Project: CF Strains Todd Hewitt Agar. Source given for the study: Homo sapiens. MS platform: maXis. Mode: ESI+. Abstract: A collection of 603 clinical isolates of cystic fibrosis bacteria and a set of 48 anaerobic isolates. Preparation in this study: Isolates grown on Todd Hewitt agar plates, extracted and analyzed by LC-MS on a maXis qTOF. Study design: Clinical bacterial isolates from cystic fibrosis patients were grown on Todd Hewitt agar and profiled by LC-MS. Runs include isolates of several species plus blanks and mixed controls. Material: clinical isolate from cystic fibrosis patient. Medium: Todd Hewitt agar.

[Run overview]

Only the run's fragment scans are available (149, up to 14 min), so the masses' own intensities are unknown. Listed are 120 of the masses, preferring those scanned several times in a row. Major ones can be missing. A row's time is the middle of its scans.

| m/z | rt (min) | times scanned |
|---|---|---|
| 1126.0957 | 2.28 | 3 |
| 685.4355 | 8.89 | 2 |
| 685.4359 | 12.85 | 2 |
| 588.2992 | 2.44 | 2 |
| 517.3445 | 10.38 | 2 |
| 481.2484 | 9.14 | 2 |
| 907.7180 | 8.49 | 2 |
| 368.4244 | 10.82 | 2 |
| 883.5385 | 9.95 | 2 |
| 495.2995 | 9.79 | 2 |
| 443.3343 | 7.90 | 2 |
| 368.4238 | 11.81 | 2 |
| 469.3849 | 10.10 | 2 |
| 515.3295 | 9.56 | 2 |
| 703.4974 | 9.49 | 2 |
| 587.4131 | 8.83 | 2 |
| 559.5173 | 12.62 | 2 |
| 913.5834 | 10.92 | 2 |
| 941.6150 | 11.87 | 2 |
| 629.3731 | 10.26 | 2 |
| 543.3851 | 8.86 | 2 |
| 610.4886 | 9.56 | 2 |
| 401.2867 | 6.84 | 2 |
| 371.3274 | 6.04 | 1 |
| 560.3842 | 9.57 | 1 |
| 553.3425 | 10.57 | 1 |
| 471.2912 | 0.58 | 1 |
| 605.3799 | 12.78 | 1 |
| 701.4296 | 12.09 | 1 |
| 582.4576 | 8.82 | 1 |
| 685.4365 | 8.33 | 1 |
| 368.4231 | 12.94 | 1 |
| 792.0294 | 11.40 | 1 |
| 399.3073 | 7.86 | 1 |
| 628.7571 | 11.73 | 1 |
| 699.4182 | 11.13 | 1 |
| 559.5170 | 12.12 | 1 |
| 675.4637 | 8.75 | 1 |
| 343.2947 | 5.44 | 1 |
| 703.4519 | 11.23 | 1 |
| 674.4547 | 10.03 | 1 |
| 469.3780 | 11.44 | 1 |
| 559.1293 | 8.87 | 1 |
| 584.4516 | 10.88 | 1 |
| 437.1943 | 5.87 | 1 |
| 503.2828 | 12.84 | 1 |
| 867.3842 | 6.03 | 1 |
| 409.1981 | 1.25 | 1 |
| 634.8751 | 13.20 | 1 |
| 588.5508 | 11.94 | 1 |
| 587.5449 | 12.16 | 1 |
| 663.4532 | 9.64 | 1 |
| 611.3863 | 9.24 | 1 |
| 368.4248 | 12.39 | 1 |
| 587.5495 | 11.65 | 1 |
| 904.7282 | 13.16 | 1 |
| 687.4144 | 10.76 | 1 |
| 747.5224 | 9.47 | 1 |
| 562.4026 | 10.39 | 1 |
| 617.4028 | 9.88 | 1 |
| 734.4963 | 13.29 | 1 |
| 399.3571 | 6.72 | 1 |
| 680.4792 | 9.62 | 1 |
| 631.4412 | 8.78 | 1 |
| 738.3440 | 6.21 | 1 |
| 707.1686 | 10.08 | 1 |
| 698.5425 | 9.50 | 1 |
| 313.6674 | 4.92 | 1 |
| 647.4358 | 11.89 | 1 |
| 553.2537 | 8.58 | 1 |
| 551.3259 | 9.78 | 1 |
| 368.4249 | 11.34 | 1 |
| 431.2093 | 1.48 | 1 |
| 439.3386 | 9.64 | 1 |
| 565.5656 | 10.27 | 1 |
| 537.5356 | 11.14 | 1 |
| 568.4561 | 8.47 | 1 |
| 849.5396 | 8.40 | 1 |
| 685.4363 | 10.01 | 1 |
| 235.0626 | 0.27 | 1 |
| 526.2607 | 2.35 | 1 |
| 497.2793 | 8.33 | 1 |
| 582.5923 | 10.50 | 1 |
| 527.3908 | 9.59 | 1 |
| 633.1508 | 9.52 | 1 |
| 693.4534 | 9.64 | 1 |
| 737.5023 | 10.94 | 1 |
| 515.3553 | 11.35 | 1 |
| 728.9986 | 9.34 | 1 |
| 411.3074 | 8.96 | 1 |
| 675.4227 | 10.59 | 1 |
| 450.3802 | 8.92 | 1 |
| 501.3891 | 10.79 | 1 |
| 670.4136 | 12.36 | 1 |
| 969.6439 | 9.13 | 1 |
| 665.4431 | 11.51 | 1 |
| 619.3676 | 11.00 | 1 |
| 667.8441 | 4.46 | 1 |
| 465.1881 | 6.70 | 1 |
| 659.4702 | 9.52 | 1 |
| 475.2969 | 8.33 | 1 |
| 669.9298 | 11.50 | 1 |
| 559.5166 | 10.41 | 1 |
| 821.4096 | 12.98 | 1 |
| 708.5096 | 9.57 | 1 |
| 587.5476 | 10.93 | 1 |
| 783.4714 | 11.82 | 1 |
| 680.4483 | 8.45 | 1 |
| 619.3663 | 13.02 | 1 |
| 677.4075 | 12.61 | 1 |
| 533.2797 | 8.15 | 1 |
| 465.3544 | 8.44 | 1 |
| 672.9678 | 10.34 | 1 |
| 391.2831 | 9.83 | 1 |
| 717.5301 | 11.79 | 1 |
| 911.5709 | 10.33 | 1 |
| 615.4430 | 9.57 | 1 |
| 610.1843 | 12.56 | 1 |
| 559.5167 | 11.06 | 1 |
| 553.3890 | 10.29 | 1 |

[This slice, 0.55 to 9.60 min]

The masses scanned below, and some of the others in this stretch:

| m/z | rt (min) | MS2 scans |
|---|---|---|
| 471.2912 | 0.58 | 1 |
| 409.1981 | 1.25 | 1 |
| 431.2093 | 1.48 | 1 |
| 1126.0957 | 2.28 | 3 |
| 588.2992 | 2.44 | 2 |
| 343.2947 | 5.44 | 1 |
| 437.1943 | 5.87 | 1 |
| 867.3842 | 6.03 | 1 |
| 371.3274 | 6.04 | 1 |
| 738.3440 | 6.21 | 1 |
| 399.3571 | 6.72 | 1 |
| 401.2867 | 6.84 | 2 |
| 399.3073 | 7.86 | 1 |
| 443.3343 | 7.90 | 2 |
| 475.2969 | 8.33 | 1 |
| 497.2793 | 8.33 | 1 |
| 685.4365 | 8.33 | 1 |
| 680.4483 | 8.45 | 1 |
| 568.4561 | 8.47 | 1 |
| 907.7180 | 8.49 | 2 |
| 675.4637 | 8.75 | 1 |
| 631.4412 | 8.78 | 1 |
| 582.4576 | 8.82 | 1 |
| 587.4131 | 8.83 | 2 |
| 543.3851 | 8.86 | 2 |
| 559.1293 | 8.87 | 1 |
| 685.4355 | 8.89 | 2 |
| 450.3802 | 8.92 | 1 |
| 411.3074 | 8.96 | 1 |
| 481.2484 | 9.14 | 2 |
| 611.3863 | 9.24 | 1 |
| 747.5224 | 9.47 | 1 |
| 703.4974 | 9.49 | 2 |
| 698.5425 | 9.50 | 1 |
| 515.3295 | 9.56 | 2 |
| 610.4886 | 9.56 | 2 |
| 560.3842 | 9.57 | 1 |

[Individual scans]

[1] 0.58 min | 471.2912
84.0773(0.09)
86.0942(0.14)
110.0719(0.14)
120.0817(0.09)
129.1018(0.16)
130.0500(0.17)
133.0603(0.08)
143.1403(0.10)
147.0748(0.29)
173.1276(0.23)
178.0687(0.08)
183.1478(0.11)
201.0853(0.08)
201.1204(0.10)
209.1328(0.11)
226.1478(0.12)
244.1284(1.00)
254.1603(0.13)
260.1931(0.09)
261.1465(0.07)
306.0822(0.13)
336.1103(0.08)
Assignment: C21H39N6O6+; most likely C21H38N6O6 as [M+H]+. No structure assigned. A better scan would help confirm this.
Candidates for C21H38N6O6 [M+H]+, with the chance of each:
- CC(C)C(NC(=O)C(N)CCCCN)C(=O)N1CCCC1C(=O)NC(CCC(N)=O)C(=O)O (in silico) 0.14
- other 0.86
Peak formulas, by exact mass:
- 120.0817: C8H10N+
- 129.1018: C6H13N2O+
- 130.0500: C5H8NO3+
- 133.0603: C4H9N2O3+
- 173.1276: C8H17N2O2+
- 183.1478: C10H19N2O+
- 201.0853: C8H13N2O4+
- 209.1328: C16H17+
- 244.1284: C10H18N3O4+
- 261.1465: C16H21O3+

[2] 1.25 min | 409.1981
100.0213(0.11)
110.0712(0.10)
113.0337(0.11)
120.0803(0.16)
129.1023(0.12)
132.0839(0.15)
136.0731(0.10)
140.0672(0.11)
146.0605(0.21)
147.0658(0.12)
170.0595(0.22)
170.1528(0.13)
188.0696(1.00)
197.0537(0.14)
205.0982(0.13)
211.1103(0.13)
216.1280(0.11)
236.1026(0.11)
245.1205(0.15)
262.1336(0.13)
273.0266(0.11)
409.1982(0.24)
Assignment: Low-mass fragments fit 120.0803 C8H10N+, 113.0337 C4H5N2O2+. No confident formula. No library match.

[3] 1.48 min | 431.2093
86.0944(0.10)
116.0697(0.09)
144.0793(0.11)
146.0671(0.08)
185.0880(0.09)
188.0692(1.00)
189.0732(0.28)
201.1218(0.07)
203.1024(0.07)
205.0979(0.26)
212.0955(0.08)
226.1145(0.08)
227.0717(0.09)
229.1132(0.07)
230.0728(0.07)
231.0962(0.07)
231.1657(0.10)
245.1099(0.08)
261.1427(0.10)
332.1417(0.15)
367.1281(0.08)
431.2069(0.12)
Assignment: Low-mass fragments fit 116.0697 C5H10NO2+. No confident formula. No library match.

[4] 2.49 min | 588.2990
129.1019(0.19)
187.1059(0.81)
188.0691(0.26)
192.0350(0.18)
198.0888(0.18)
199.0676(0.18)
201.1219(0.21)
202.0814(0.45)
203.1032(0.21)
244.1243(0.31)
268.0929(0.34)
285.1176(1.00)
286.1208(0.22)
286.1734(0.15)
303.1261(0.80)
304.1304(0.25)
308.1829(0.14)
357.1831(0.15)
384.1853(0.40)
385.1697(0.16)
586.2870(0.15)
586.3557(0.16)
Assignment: Tentative composition C24H42N7O10+. A better scan would help confirm this.
Peak formulas, by exact mass:
- 129.1019: C6H13N2O+
- 188.0691: C11H10NO2+
- 201.1219: C9H17N2O3+
- 244.1243: C5H18N5O6+
- 357.1831: C13H29N2O9+

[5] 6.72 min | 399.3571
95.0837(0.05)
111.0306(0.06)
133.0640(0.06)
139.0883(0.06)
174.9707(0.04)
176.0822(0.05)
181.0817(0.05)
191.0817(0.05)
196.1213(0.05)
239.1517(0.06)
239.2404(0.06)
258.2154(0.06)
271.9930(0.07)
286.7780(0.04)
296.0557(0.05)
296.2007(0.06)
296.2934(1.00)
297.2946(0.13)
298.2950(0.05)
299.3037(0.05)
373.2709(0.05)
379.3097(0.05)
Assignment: Tentative composition C23H47N2O3+.
Candidates for C23H46N2O3 [M+H]+, with the chance of each:
- pendecamaine, CCCCCCCCCCCCCCCC(=O)NCCC[N+](C)(C)CC(=O)[O-] 0.47
- other 0.53
Peak formulas, by exact mass:
- 133.0640: C9H9O+
- 296.2934: C19H38NO+
- 299.3037: C18H39N2O+

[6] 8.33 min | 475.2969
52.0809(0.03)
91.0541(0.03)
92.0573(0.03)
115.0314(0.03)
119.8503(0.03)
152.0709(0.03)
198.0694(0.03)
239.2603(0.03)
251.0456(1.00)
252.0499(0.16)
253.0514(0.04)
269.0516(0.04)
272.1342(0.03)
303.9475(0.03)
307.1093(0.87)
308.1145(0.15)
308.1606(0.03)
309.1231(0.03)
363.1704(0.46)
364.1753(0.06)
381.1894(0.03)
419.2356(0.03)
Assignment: [M+H]+ of C28H43O4P; best candidate, uncertain: bis(2,4-ditert-butylphenyl) hydrogen phosphate, CC(C)(C)c1ccc(OP(=O)(O)Oc2ccc(C(C)(C)C)cc2C(C)(C)C)c(C(C)(C)C)c1. Class: Organic phosphoric acids and derivatives.
Candidates for C28H43O4P [M+H]+, with the chance of each:
- bis(2,4-ditert-butylphenyl) hydrogen phosphate, CC(C)(C)c1ccc(OP(=O)(O)Oc2ccc(C(C)(C)C)cc2C(C)(C)C)c(C(C)(C)C)c1 0.68
- other 0.32
Peak formulas, by exact mass:
- 251.0456: C12H12O4P+
- 307.1093: C16H20O4P+
- 363.1704: C20H28O4P+

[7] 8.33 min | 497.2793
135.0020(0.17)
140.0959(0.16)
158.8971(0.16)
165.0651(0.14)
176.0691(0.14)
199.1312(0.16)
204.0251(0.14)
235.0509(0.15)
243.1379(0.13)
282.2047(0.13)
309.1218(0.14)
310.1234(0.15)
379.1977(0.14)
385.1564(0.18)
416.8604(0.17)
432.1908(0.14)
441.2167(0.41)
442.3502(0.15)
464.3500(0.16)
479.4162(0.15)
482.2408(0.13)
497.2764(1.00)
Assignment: Appears at about the same time as scan 6, and together they fit one molecule, C28H43O4P, as [M+H]+ there and [M+Na]+ here. Going by this scan only: Mass differences fit C4H8 to 441.2167. No confident formula. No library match.

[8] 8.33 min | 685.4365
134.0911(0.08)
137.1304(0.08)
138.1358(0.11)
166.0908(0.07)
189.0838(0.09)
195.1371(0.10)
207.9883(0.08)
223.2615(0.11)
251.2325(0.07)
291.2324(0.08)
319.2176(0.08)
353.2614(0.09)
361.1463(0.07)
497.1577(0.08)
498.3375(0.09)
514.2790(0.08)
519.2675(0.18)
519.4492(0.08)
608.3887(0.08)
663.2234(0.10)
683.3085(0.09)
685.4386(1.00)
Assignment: Composition C42H63NaO4P+; not identified further. Another ion of the same compound would help confirm this.

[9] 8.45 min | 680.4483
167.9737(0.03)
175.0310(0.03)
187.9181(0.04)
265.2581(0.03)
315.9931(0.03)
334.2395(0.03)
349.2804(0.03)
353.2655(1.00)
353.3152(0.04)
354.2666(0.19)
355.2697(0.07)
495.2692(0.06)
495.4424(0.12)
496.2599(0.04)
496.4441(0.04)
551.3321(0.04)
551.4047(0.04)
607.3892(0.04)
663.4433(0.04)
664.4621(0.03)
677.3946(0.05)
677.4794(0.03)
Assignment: Tentative composition C34H67NO10P+. Class: Glycerophospholipids.
Peak formulas, by exact mass:
- 353.2655: C21H37O4+
- 495.2692: C23H44O9P+
- 495.4424: C31H59O4+
- 551.3321: C27H52O9P+

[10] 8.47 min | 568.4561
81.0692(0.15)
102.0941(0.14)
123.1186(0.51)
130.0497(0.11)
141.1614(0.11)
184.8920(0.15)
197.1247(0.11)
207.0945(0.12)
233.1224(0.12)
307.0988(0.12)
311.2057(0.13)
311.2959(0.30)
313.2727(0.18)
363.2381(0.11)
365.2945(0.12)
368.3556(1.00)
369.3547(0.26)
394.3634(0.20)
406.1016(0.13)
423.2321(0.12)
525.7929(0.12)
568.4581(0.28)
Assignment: Tentative composition C33H62NO6+. A better scan would help confirm this.

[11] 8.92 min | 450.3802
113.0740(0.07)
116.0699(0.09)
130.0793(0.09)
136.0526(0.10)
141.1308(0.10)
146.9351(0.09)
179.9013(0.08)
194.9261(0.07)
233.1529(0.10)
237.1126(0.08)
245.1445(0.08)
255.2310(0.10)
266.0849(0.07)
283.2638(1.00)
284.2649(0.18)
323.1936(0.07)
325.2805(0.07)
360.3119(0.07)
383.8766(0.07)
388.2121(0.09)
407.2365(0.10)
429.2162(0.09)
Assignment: Tentative composition C24H52NO6+. Much of the strong signal is not assigned to this ion.

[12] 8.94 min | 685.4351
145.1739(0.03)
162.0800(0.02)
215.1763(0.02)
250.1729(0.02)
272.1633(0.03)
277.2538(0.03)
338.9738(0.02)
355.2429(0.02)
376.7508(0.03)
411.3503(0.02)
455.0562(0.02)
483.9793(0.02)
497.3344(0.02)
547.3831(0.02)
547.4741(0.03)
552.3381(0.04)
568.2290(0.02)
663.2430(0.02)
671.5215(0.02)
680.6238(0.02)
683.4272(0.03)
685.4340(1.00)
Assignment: Tentative composition C42H63NaO4P+. Another ion of the same compound would help confirm this.

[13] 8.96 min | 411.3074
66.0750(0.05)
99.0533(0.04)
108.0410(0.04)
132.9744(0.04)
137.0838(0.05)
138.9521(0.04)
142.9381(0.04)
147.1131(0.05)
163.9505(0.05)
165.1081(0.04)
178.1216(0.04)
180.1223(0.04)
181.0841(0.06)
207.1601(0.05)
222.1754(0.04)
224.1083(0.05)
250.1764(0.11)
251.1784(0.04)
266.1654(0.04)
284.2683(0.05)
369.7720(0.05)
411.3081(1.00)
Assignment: Tentative composition C22H44NaO5+. Another ion of the same compound would help confirm this.

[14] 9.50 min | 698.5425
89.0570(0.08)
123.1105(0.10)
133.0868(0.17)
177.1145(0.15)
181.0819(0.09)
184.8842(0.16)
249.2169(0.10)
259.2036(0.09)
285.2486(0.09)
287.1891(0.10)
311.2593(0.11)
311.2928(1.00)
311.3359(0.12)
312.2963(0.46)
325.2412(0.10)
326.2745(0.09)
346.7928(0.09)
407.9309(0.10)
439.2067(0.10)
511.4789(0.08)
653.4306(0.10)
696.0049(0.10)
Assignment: C36H76NO11+; most likely C36H72O11 as [M+NH4]+. No structure assigned.
Candidates for C36H72O11 [M+NH4]+, with the chance of each:
- CCCCCCCCCCCCCCCCCC(=O)OCCOCCOCCOCCOCCOCCOCCOCCOCCO 0.43
- other 0.57
Peak formulas, by exact mass:
- 133.0868: C6H13O3+
- 259.2036: C18H27O+
- 311.2928: C20H39O2+

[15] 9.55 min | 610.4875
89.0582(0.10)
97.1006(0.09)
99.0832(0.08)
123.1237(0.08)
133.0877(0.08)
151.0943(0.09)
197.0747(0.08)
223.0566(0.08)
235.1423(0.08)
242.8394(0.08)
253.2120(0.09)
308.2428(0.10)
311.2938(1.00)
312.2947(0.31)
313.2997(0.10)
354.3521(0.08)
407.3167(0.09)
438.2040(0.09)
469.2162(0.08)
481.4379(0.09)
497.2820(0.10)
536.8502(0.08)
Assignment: Low-mass fragments fit 97.1006 C7H13+, 89.0582 C4H9O2+. No confident formula. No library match.

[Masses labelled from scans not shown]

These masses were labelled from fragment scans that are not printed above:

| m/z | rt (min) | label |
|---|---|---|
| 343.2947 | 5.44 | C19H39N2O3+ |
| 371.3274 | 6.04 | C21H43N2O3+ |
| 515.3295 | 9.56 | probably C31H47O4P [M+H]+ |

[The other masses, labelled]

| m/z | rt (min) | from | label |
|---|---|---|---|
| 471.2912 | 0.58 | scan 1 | probably C21H38N6O6 [M+H]+ |
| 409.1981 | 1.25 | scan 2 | unknown |
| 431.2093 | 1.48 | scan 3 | unknown |
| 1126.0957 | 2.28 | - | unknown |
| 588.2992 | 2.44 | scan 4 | tentatively C24H42N7O10+ |
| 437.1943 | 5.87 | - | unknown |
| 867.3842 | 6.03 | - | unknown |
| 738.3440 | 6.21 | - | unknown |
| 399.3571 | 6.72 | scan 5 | tentatively C23H47N2O3+ |
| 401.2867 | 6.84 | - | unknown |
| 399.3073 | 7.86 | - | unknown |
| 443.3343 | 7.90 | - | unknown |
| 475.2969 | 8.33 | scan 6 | tentatively bis(2,4-ditert-butylphenyl) hydrogen phosphate, C28H43O4P [M+H]+, usually a lab contaminant |
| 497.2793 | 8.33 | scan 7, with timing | probably [M+Na]+ of the molecule that gives 475.2969 (C28H43O4P), usually a lab contaminant |
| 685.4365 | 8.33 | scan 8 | probably C42H63NaO4P+ |
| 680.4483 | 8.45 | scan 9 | tentatively C34H67NO10P+ |
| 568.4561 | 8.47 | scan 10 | tentatively C33H62NO6+ |
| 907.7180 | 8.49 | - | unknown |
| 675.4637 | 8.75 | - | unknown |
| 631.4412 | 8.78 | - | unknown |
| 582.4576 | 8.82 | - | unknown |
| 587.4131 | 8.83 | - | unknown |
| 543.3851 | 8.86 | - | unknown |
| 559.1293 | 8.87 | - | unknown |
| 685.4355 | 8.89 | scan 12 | tentatively C42H63NaO4P+ |
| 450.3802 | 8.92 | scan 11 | tentatively C24H52NO6+ (the spectrum may be mixed) |
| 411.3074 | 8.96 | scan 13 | tentatively C22H44NaO5+ |
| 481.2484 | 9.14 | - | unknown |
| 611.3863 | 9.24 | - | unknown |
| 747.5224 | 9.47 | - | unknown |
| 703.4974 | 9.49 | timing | probably [M+Na]+ of the molecule that gives 698.5425 (C36H72O11) |
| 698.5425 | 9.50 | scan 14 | probably C36H72O11 [M+NH4]+ |
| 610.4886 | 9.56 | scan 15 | unknown |
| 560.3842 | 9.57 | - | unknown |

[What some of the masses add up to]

- At 8.33 min, 2 masses probably come from one molecule, tentatively bis(2,4-ditert-butylphenyl) hydrogen phosphate (C28H43O4P), usually a lab contaminant: 475.2969 [M+H]+ and 497.2793 [M+Na]+.
- At 9.50 min, 2 masses probably come from one molecule, C36H72O11: 698.5425 [M+NH4]+ and 703.4974 [M+Na]+.